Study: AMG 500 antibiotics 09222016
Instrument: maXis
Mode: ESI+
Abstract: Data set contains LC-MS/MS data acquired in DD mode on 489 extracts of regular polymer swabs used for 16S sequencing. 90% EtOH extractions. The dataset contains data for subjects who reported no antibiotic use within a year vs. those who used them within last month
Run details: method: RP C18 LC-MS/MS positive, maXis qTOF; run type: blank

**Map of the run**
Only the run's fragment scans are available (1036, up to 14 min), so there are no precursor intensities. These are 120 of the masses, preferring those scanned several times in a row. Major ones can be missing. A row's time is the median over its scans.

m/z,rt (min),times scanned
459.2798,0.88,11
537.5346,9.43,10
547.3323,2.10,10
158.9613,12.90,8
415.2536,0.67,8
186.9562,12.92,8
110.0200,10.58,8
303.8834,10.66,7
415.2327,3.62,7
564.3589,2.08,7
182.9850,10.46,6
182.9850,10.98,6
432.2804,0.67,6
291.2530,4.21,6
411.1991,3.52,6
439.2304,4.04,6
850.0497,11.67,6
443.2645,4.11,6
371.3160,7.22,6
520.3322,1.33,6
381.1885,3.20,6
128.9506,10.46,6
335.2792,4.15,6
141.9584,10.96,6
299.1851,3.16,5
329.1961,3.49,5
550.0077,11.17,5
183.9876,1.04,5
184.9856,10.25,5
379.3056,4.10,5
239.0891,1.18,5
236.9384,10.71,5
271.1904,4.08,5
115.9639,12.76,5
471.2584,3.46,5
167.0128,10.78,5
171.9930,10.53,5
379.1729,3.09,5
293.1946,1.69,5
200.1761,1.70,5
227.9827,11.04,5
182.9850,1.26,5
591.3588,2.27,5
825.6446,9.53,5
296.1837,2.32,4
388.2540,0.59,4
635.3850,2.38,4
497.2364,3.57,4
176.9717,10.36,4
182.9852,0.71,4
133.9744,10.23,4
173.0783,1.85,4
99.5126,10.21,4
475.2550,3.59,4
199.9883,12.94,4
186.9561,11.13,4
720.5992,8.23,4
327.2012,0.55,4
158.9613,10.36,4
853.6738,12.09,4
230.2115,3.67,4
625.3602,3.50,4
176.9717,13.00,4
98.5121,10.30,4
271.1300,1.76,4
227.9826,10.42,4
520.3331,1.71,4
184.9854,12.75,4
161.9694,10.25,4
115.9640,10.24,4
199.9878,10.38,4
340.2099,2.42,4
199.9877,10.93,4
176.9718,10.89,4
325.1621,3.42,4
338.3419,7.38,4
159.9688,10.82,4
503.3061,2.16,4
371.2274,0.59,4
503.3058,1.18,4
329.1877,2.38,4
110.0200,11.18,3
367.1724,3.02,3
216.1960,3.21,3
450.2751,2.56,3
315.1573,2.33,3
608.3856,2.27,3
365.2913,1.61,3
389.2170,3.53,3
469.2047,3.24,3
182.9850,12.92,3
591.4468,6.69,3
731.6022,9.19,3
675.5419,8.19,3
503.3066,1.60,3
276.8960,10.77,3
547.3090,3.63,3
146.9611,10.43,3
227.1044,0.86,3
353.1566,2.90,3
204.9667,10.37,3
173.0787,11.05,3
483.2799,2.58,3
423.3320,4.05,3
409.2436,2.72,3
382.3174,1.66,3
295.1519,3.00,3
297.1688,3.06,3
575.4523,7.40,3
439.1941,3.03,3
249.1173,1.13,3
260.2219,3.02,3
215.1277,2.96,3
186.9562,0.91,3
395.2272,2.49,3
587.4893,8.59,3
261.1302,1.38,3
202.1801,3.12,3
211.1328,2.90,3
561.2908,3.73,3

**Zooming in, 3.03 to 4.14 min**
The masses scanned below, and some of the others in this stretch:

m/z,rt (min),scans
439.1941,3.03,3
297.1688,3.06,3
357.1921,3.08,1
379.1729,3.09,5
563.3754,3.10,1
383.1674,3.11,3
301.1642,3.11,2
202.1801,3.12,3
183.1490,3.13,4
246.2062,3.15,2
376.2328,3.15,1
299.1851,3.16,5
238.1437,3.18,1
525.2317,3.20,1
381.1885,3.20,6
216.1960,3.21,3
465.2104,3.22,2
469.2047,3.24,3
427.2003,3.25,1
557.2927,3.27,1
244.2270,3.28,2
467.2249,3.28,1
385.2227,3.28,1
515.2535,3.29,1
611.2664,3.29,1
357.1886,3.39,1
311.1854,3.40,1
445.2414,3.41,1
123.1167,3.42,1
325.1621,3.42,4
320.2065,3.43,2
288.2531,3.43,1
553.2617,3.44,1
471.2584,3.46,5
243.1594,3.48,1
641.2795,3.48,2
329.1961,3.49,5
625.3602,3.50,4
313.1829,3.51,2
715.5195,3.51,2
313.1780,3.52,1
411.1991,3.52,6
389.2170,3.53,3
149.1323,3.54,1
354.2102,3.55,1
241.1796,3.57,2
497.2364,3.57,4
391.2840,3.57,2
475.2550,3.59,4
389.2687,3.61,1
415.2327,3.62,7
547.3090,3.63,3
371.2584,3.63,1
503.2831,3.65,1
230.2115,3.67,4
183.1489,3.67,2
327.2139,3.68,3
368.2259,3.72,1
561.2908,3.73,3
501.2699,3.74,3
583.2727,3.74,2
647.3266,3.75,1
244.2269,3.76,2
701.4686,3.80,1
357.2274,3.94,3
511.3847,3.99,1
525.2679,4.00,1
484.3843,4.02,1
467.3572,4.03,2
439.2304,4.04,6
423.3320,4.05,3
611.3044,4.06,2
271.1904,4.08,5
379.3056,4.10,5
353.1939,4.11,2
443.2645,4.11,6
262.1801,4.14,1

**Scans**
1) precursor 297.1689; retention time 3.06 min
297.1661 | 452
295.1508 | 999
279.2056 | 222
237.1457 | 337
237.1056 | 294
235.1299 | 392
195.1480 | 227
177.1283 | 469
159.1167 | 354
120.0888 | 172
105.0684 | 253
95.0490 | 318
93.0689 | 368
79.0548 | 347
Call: Tentative composition C16H25O5+.

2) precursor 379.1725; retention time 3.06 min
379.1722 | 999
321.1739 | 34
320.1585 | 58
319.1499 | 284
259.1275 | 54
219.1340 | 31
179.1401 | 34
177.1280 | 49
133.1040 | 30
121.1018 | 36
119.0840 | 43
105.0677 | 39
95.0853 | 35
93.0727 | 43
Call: Tentative composition C18H28NaO7+. Estimated probability 0.86.
Peaks:
- 95.0853: C7H11+
- 121.1018: C9H13+
- 177.1280: C12H17O+
- 179.1401: C10H20NaO+
- 219.1340: C12H20NaO2+
- 319.1499: C16H24NaO5+
- 320.1585: C16H25NaO5+•
- 379.1722: C18H28NaO7+ (precursor)

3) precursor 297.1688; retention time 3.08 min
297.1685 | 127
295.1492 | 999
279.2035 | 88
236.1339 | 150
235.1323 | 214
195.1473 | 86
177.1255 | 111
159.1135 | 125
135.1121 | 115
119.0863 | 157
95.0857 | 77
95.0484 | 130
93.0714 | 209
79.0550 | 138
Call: Tentative composition C16H25O5+. A better scan would help confirm this. Much of the strong signal is not assigned to this ion.

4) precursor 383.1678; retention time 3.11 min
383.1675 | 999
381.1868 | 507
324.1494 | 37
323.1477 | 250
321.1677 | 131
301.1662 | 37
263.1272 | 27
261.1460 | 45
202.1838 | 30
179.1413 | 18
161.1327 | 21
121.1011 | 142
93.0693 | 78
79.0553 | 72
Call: C17H28NaO8+; most likely C17H28O8 as [M+Na]+. No structure assigned. Estimated probability 0.97. Class: Carboxylic acids and derivatives.
Peaks:
- 93.0693: C7H9+
- 121.1011: C9H13+
- 161.1327: C12H17+
- 261.1460: C14H22NaO3+
- 263.1272: C15H19O4+
- 301.1662: C15H25O6+
- 321.1677: C16H26NaO5+
- 383.1675: C17H28NaO8+ (precursor)
Candidates for C17H28O8 [M+Na]+, with the chance of each:
- 4,6,8-triacetyloxynonan-2-yl acetate, CC(=O)OC(C)CC(CC(CC(C)OC(C)=O)OC(C)=O)OC(C)=O, p=25%
- [5-acetyloxy-3,3-bis(2-acetyloxyethyl)pentyl] acetate, CC(=O)OCCC(CCOC(C)=O)(CCOC(C)=O)CCOC(C)=O, p=23%
- [(2R,3R,4R,5S)-3,4,5-triacetyloxynonan-2-yl] acetate, CCCCC(OC(C)=O)C(OC(C)=O)C(OC(C)=O)C(C)OC(C)=O, p=8%
- something else, p=44%

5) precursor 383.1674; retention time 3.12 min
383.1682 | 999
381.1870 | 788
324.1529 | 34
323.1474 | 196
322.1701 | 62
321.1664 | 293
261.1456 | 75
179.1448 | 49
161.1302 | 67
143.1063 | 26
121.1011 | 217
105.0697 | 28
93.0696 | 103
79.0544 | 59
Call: C17H28NaO8+; most likely C17H28O8 as [M+Na]+. No structure assigned. Estimated probability 0.98.
Peaks:
- 79.0544: C6H7+
- 93.0696: C7H9+
- 121.1011: C9H13+
- 261.1456: C14H22NaO3+
- 321.1664: C16H26NaO5+
- 323.1474: C15H24NaO6+
- 383.1682: C17H28NaO8+ (precursor)
Candidates for C17H28O8 [M+Na]+, with the chance of each:
- 4,6,8-triacetyloxynonan-2-yl acetate, CC(=O)OC(C)CC(CC(CC(C)OC(C)=O)OC(C)=O)OC(C)=O, p=25%
- [5-acetyloxy-3,3-bis(2-acetyloxyethyl)pentyl] acetate, CC(=O)OCCC(CCOC(C)=O)(CCOC(C)=O)CCOC(C)=O, p=23%
- [(2R,3R,4R,5S)-3,4,5-triacetyloxynonan-2-yl] acetate, CCCCC(OC(C)=O)C(OC(C)=O)C(OC(C)=O)C(C)OC(C)=O, p=8%
- something else, p=44%

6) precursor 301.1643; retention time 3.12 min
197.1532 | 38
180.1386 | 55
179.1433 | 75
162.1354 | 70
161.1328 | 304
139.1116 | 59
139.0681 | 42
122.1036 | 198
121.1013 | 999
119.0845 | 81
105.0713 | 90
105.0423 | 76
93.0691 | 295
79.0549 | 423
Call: C15H25O6+; most likely C15H24O6 as [M+H]+. No structure assigned. Estimated probability 0.86.
Peaks:
- 79.0549: C6H7+
- 93.0691: C7H9+
- 119.0845: C9H11+
- 121.1013: C9H13+
- 139.1116: C9H15O+
- 161.1328: C12H17+
- 179.1433: C12H19O+

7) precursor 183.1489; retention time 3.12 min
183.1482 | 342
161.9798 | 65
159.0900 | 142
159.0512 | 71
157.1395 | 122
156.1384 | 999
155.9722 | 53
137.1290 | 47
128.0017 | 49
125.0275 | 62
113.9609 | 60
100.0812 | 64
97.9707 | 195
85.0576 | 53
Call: C10H19N2O+; most likely C10H18N2O as [M+H]+. No structure assigned. A better scan would help confirm this. Estimated probability 0.80.
Peaks:
- 156.1384: C9H18NO+
- 183.1482: C10H19N2O+ (precursor)

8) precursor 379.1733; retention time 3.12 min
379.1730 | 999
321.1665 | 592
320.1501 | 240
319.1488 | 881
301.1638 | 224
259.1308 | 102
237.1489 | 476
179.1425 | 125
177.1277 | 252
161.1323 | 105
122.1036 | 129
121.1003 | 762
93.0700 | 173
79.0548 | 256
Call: C18H28NaO7+; most likely C18H28O7 as [M+Na]+. No structure assigned. Estimated probability 0.96.
Peaks:
- 79.0548: C6H7+
- 93.0700: C7H9+
- 121.1003: C9H13+
- 161.1323: C12H17+
- 177.1277: C12H17O+
- 179.1425: C12H19O+
- 237.1489: C14H21O3+
- 259.1308: C14H20NaO3+
- 321.1665: C16H26NaO5+
- 379.1730: C18H28NaO7+ (precursor)

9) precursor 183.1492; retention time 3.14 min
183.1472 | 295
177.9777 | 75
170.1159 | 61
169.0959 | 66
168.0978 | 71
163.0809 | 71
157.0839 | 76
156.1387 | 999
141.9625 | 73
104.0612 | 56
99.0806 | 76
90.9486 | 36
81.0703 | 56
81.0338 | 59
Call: C10H19N2O+; most likely C10H18N2O as [M+H]+. No structure assigned. Estimated probability 0.81.
Peaks:
- 81.0338: C5H5O+
- 81.0703: C6H9+
- 99.0806: C6H11O+
- 156.1387: C9H18NO+
- 183.1472: C10H19N2O+ (precursor)

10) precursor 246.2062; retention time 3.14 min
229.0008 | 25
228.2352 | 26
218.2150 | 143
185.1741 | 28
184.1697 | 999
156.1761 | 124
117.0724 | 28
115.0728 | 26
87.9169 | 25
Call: C13H28NO3+; most likely C13H27NO3 as [M+H]+. No structure assigned. A better scan would help confirm this. Estimated probability 0.79.
Peaks:
- 184.1697: C11H22NO+

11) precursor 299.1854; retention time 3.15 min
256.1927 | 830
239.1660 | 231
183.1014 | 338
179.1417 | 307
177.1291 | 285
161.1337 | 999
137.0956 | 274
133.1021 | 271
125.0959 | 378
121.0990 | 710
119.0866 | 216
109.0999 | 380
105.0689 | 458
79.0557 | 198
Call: Tentative composition C16H27O5+. A better scan would help confirm this.

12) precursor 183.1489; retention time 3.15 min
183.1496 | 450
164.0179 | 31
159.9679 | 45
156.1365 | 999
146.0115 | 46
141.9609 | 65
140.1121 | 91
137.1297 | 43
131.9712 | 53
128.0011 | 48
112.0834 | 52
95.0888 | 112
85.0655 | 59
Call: The ion is C10H19N2O+. A better scan would help confirm this. Much of the strong signal is not assigned to this ion.

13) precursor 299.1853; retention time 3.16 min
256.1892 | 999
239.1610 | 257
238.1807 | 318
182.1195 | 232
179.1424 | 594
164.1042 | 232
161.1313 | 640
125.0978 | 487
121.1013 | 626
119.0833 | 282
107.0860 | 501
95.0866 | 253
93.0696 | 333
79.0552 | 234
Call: Tentative composition C16H27O5+.

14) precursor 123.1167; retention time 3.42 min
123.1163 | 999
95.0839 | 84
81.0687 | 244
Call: The ion is C9H15+. A better scan would help confirm this.

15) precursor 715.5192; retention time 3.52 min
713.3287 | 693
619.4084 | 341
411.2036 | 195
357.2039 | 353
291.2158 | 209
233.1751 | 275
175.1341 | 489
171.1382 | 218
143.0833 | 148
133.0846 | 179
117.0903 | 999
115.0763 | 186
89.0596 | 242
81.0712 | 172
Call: [M+H]+ of C36H74O13; a weak lead is PPG (12), CC(O)COC(C)COC(C)COC(C)COC(C)COC(C)COC(C)COC(C)COC(C)COC(C)COC(C)COC(C)CO or something close to it.

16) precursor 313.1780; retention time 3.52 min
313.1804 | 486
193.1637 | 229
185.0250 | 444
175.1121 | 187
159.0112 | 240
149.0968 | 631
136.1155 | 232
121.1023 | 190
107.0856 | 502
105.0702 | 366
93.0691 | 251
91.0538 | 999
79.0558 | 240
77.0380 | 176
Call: Tentative composition C20H25O3+. A better scan would help confirm this. Estimated probability 0.80.
Peaks:
- 77.0380: C6H5+
- 91.0538: C7H7+
- 93.0691: C7H9+
- 105.0702: C8H9+
- 107.0856: C8H11+
- 149.0968: C10H13O+
- 175.1121: C12H15O+
- 313.1804: C20H25O3+ (precursor)

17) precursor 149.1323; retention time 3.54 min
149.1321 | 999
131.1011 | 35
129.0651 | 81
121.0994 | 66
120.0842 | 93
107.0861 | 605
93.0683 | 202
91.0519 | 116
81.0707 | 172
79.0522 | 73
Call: Tentative composition C11H17+. May be an in-source fragment. Estimated probability 0.89.
Peaks:
- 81.0707: C6H9+
- 107.0861: C8H11+
- 149.1321: C11H17+ (precursor)

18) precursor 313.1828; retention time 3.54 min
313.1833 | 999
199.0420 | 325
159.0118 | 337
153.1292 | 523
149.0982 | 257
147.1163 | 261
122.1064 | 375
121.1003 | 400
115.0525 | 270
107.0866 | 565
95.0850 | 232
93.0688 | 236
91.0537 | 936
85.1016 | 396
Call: Tentative composition C17H29O3S+. A better scan would help confirm this.

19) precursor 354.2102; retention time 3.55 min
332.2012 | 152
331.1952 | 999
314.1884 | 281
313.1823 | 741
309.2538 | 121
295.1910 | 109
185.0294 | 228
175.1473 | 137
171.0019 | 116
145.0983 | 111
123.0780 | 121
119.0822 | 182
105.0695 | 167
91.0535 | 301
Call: Low-mass fragments fit 105.0695 C8H9+, 91.0535 C7H7+. No confident formula. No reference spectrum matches.

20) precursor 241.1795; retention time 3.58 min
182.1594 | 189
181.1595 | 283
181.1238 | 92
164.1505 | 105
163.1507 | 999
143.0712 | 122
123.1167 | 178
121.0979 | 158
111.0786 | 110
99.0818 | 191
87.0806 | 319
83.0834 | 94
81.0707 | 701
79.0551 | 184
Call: The ion is C14H25O3+. A better scan would help confirm this. Estimated probability 0.92.
Peaks:
- 79.0551: C6H7+
- 81.0707: C6H9+
- 87.0806: C5H11O+
- 123.1167: C9H15+
- 143.0712: C7H11O3+
- 181.1595: C12H21O+

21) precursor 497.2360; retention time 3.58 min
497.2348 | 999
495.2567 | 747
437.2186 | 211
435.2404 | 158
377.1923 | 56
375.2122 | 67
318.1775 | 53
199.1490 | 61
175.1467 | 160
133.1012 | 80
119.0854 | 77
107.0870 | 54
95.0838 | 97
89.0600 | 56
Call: Tentative composition C23H38NaO10+. Another ion of the same compound would help confirm this.

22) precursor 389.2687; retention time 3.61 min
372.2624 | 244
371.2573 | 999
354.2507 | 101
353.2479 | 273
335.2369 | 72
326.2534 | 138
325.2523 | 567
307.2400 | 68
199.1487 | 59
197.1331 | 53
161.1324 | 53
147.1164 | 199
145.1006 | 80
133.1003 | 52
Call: [M+H]+ of C24H36O4; a weak lead is 3,12-Diketocholanic acid, CC(CCC(=O)O)C1CCC2C3CCC4CC(=O)CCC4(C)C3CC(=O)C12C or something close to it. Estimated probability 0.51.
Peaks:
- 133.1003: C10H13+
- 145.1006: C11H13+
- 147.1164: C11H15+
- 161.1324: C12H17+
- 197.1331: C15H17+
- 199.1487: C15H19+
- 307.2400: C23H31+
- 325.2523: C23H33O+
- 335.2369: C24H31O+
- 353.2479: C24H33O2+
- 371.2573: C24H35O3+
Candidates for C24H36O4 [M+H]+, with the chance of each:
- 3,12-Diketocholanic acid, CC(CCC(=O)O)C1CCC2C3CCC4CC(=O)CCC4(C)C3CC(=O)C12C, p=32%
- 7,12-Dioxo-5beta-cholan-24-oic acid, CC(CCC(=O)O)C1CCC2C3C(=O)CC4CCCCC4(C)C3CC(=O)C12C, p=5%
- something else, p=63%

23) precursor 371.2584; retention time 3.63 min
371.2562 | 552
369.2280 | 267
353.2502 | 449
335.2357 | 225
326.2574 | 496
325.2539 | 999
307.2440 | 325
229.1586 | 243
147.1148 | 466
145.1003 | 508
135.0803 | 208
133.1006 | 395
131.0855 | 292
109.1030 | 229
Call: Appears at about the same time as scan 22, and the two masses fit one molecule, C24H36O4, as [M+H]+ there and [M+H-H2O]+ here. So this ion is probably C24H35O3+.

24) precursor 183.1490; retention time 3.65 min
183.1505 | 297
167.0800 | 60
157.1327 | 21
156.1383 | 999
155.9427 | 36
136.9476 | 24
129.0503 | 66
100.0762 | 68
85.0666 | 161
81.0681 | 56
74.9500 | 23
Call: C10H19N2O+; most likely C10H18N2O as [M+H]+. No structure assigned. A better scan would help confirm this. Estimated probability 0.91.
Peaks:
- 100.0762: C5H10NO+
- 156.1383: C9H18NO+
- 183.1505: C10H19N2O+ (precursor)

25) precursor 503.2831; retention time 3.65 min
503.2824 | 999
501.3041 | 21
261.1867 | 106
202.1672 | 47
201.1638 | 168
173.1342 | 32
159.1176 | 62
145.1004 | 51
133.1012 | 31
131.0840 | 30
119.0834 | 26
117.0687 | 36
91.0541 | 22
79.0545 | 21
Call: Low-mass fragments fit 159.1176 C12H15+, 145.1004 C11H13+, 133.1012 C10H13+, 91.0541 C7H7+, 79.0545 C6H7+. No confident formula. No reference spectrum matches.

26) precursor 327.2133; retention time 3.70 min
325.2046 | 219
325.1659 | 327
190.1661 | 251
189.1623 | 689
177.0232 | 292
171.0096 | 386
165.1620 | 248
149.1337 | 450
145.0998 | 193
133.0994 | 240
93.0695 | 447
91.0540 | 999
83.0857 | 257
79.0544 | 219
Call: Low-mass fragments fit 93.0695 C7H9+, 91.0540 C7H7+, 83.0857 C6H11+, 79.0544 C6H7+. No confident formula. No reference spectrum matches.

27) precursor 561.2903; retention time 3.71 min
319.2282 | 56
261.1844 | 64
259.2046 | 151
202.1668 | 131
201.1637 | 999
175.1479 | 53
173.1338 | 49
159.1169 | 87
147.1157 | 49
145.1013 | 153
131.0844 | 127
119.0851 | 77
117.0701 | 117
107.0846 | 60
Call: Tentative composition C27H45O12+. Another ion of the same compound would help confirm this. Estimated probability 0.67.
Peaks:
- 107.0846: C8H11+
- 117.0701: C9H9+
- 119.0851: C9H11+
- 131.0844: C10H11+
- 145.1013: C11H13+
- 147.1157: C11H15+
- 159.1169: C12H15+
- 175.1479: C13H19+
- 201.1637: C15H21+
- 259.2046: C18H27O+
- 261.1844: C17H25O2+
- 319.2282: C20H31O3+

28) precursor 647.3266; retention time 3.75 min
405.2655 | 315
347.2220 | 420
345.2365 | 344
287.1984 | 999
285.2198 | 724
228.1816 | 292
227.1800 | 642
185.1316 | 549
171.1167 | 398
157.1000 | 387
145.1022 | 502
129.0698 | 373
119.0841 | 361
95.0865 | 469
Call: Tentative composition C31H51O14+. Another ion of the same compound would help confirm this. Estimated probability 0.56.
Peaks:
- 95.0865: C7H11+
- 129.0698: C10H9+
- 157.1000: C12H13+
- 171.1167: C13H15+
- 185.1316: C14H17+
- 227.1800: C17H23+
- 285.2198: C20H29O+
- 347.2220: C21H31O4+
- 405.2655: C24H37O5+

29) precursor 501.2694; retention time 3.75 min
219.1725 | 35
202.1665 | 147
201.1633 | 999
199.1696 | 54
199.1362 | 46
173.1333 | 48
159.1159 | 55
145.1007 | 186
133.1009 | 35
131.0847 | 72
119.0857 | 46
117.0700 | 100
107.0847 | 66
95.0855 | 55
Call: Tentative composition C25H41O10+. Estimated probability 0.88.
Peaks:
- 95.0855: C7H11+
- 107.0847: C8H11+
- 117.0700: C9H9+
- 119.0857: C9H11+
- 131.0847: C10H11+
- 145.1007: C11H13+
- 159.1159: C12H15+
- 173.1333: C13H17+
- 199.1696: C12H23O2+
- 201.1633: C15H21+

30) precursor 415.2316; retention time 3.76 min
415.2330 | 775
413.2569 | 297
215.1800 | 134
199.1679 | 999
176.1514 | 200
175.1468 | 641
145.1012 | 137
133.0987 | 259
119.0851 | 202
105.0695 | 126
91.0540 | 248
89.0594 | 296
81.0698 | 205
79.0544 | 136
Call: Tentative composition C21H35O8+. A better scan would help confirm this. Estimated probability 0.80.
Peaks:
- 79.0544: C6H7+
- 81.0698: C6H9+
- 89.0594: C4H9O2+
- 91.0540: C7H7+
- 105.0695: C8H9+
- 119.0851: C9H11+
- 145.1012: C11H13+
- 199.1679: C12H23O2+
- 215.1800: C16H23+
- 415.2330: C21H35O8+ (precursor)

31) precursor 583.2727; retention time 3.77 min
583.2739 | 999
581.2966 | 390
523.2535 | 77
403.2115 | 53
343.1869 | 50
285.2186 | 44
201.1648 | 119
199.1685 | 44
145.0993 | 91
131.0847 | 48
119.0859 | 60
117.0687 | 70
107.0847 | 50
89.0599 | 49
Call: Tentative composition C27H44NaO12+. A better scan would help confirm this. Estimated probability 0.74.
Peaks:
- 89.0599: C4H9O2+
- 107.0847: C8H11+
- 117.0687: C9H9+
- 119.0859: C9H11+
- 131.0847: C10H11+
- 199.1685: C12H23O2+
- 201.1648: C15H21+
- 285.2186: C18H30NaO+
- 343.1869: C19H28NaO4+
- 583.2739: C27H44NaO12+ (precursor)

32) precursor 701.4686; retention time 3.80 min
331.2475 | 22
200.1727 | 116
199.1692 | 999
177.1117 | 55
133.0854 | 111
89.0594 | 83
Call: Tentatively CCCCCCCCCC(=O)OCCOCCOCCOCCOCCOCCOCCOCCOCCOCCOCCOCCO (C34H68O14, [M+H]+). Estimated probability 0.68. Class: Fatty Acyls.
Peaks:
- 89.0594: C4H9O2+
- 133.0854: C6H13O3+
- 177.1117: C8H17O4+
- 199.1692: C12H23O2+
Candidates for C34H68O14 [M+H]+, with the chance of each:
- CCCCCCCCCC(=O)OCCOCCOCCOCCOCCOCCOCCOCCOCCOCCOCCOCCO, p=68%
- something else, p=32%

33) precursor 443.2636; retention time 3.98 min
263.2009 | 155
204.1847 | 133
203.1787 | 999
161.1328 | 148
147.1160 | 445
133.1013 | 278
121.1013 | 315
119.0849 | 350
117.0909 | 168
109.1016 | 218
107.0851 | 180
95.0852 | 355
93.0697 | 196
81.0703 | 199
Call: Tentative composition C23H39O8+. Estimated probability 0.56.
Peaks:
- 81.0703: C6H9+
- 93.0697: C7H9+
- 95.0852: C7H11+
- 107.0851: C8H11+
- 109.1016: C8H13+
- 117.0909: C6H13O2+
- 119.0849: C9H11+
- 121.1013: C9H13+
- 133.1013: C10H13+
- 147.1160: C11H15+
- 161.1328: C12H17+
- 203.1787: C15H23+
- 263.2009: C17H27O2+
Candidates for C23H38O8 [M+H]+, with the chance of each:
- Cochliobolin E, CC(=O)OCC1C2C(COC3OC(CO)C(O)C(O)C3O)=C(C)C1(C)CCC2C(C)C, p=11%
- something else, p=89%

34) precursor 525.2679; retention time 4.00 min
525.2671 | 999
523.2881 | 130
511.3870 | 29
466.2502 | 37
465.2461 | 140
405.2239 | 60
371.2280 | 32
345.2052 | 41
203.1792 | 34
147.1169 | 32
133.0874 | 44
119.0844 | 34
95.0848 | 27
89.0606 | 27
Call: Neutral losses: C2H4O2 to 465.2461, C6H12O6 to 345.2052. Low-mass fragments fit 147.1169 C11H15+, 95.0848 C7H11+, 89.0606 C4H9O2+. No confident formula. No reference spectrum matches.

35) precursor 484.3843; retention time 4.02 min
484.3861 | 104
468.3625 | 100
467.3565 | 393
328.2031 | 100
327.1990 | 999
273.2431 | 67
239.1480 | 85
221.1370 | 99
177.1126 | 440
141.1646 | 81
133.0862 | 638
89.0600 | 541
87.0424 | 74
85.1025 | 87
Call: [M+NH4]+ of C24H50O8; a weak lead is CCCCCCCCCCOCCOCCOCCOCCOCCOCCOCCO or something close to it. Estimated probability 0.56. Class: Organooxygen compounds.
Peaks:
- 89.0600: C4H9O2+
- 133.0862: C6H13O3+
- 141.1646: C10H21+
- 177.1126: C8H17O4+
- 221.1370: C10H21O5+
- 239.1480: C10H23O6+
- 327.1990: C14H31O8+
- 467.3565: C24H51O8+
- 484.3861: C24H54NO8+ (precursor)

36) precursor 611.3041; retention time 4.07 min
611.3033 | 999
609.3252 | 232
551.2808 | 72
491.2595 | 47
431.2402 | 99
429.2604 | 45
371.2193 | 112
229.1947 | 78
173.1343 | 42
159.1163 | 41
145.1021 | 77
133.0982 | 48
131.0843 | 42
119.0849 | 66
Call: Neutral losses: C2H4O2 to 551.2808, C6H12O6 to 431.2402. Low-mass fragments fit 159.1163 C12H15+, 145.1021 C11H13+, 119.0849 C9H11+. No confident formula. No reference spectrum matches.

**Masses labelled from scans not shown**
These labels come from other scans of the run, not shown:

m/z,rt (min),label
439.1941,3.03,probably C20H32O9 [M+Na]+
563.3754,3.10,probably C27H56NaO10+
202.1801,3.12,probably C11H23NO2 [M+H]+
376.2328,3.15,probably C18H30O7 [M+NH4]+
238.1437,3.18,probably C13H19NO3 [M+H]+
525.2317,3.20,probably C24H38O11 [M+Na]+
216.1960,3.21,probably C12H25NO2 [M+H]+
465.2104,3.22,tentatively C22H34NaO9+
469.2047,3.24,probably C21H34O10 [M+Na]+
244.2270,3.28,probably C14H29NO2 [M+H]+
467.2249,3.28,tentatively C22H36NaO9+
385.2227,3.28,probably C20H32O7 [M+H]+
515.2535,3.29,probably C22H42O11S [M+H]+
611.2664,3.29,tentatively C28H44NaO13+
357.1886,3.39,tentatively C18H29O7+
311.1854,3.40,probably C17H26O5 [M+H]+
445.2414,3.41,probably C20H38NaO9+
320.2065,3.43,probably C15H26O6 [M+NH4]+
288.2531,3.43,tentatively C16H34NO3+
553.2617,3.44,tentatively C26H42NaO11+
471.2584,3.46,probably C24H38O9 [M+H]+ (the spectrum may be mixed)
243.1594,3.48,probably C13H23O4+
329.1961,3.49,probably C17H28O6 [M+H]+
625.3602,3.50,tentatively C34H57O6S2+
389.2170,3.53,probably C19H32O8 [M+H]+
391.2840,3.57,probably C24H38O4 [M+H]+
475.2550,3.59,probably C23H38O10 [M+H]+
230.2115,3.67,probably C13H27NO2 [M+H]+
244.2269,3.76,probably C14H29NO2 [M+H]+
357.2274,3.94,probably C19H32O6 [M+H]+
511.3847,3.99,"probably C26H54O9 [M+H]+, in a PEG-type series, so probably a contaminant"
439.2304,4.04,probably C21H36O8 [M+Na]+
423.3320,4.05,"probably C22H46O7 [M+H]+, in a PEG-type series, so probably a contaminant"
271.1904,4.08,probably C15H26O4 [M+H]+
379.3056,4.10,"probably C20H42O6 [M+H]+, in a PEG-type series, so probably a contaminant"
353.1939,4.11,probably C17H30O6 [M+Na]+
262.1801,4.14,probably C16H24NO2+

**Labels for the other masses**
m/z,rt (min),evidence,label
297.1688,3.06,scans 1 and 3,tentatively C16H25O5+
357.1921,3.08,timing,probably [M+H]+ of the molecule that gives 379.1729 (C18H28O7)
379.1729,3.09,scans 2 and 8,probably C18H28O7 [M+Na]+
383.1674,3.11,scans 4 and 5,probably C17H28O8 [M+Na]+
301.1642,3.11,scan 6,probably C15H24O6 [M+H]+
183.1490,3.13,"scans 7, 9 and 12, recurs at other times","probably C10H18N2O [M+H]+ (perhaps background, or a peak's tail)"
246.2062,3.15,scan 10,probably C13H27NO3 [M+H]+
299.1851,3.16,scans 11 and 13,tentatively C16H27O5+
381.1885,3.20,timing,probably [M+Na]+ of the molecule that gives 376.2328 (C18H30O7)
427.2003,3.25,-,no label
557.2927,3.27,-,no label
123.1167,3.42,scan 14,probably C9H15+
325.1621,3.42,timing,probably [M+Na]+ of the molecule that gives 320.2065 (C15H26O6)
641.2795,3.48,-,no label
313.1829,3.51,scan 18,tentatively C17H29O3S+
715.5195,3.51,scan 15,"tentatively PPG (12) or an isomer, C36H74O13 [M+H]+, usually a lab contaminant"
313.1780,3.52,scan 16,tentatively C20H25O3+
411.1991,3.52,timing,probably [M+Na]+ of the molecule that gives 389.2170 (C19H32O8)
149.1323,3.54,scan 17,tentatively C11H17+
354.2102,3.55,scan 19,no label
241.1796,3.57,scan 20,probably C14H25O3+
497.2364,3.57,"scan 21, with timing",probably [M+Na]+ of the molecule that gives 475.2550 (C23H38O10)
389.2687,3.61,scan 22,"tentatively 3,12-Diketocholanic acid or an isomer, C24H36O4 [M+H]+"
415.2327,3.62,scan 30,tentatively C21H35O8+
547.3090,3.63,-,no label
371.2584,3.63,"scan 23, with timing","probably [M+H-H2O]+ of the molecule that gives 389.2687 (tentatively 3,12-Diketocholanic acid or an isomer)"
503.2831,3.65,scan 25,no label
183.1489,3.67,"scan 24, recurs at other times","probably C10H18N2O [M+H]+ (perhaps background, or a peak's tail)"
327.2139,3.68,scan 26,no label
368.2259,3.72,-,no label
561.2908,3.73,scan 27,tentatively C27H45O12+
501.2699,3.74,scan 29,tentatively C25H41O10+
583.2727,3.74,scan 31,tentatively C27H44NaO12+
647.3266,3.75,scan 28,tentatively C31H51O14+
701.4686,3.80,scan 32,"tentatively CCCCCCCCCC(=O)OCCOCCOCCOCCOCCOCCOCCOCCOCCOCCOCCOCCO, C34H68O14 [M+H]+, usually a lab contaminant"
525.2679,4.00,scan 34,no label
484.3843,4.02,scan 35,"tentatively CCCCCCCCCCOCCOCCOCCOCCOCCOCCOCCO or an isomer, C24H50O8 [M+NH4]+, usually a lab contaminant"
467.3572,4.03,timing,"probably [M+H]+ of the molecule that gives 484.3843 (tentatively CCCCCCCCCCOCCOCCOCCOCCOCCOCCOCCO or an isomer), usually a lab contaminant"
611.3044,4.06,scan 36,no label
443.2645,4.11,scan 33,tentatively C23H39O8+

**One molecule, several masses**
- At 3.09 min, 2 masses probably come from one molecule, C18H28O7: 379.1729 [M+Na]+ and 357.1921 [M+H]+.
- At 3.15 min, 2 masses probably come from one molecule, C18H30O7: 376.2328 [M+NH4]+ and 381.1885 [M+Na]+.
- At 3.43 min, 2 masses probably come from one molecule, C15H26O6: 320.2065 [M+NH4]+ and 325.1621 [M+Na]+.
- At 3.53 min, 2 masses probably come from one molecule, C19H32O8: 389.2170 [M+H]+ and 411.1991 [M+Na]+.
- At 3.59 min, 2 masses probably come from one molecule, C23H38O10: 475.2550 [M+H]+ and 497.2364 [M+Na]+.
- At 3.61 min, 2 masses probably come from one molecule, tentatively 3,12-Diketocholanic acid or an isomer (C24H36O4): 389.2687 [M+H]+ and 371.2584 [M+H-H2O]+.
- At 4.02 min, 2 masses probably come from one molecule, tentatively CCCCCCCCCCOCCOCCOCCOCCOCCOCCOCCO or an isomer (C24H50O8), usually a lab contaminant: 484.3843 [M+NH4]+ and 467.3572 [M+H]+.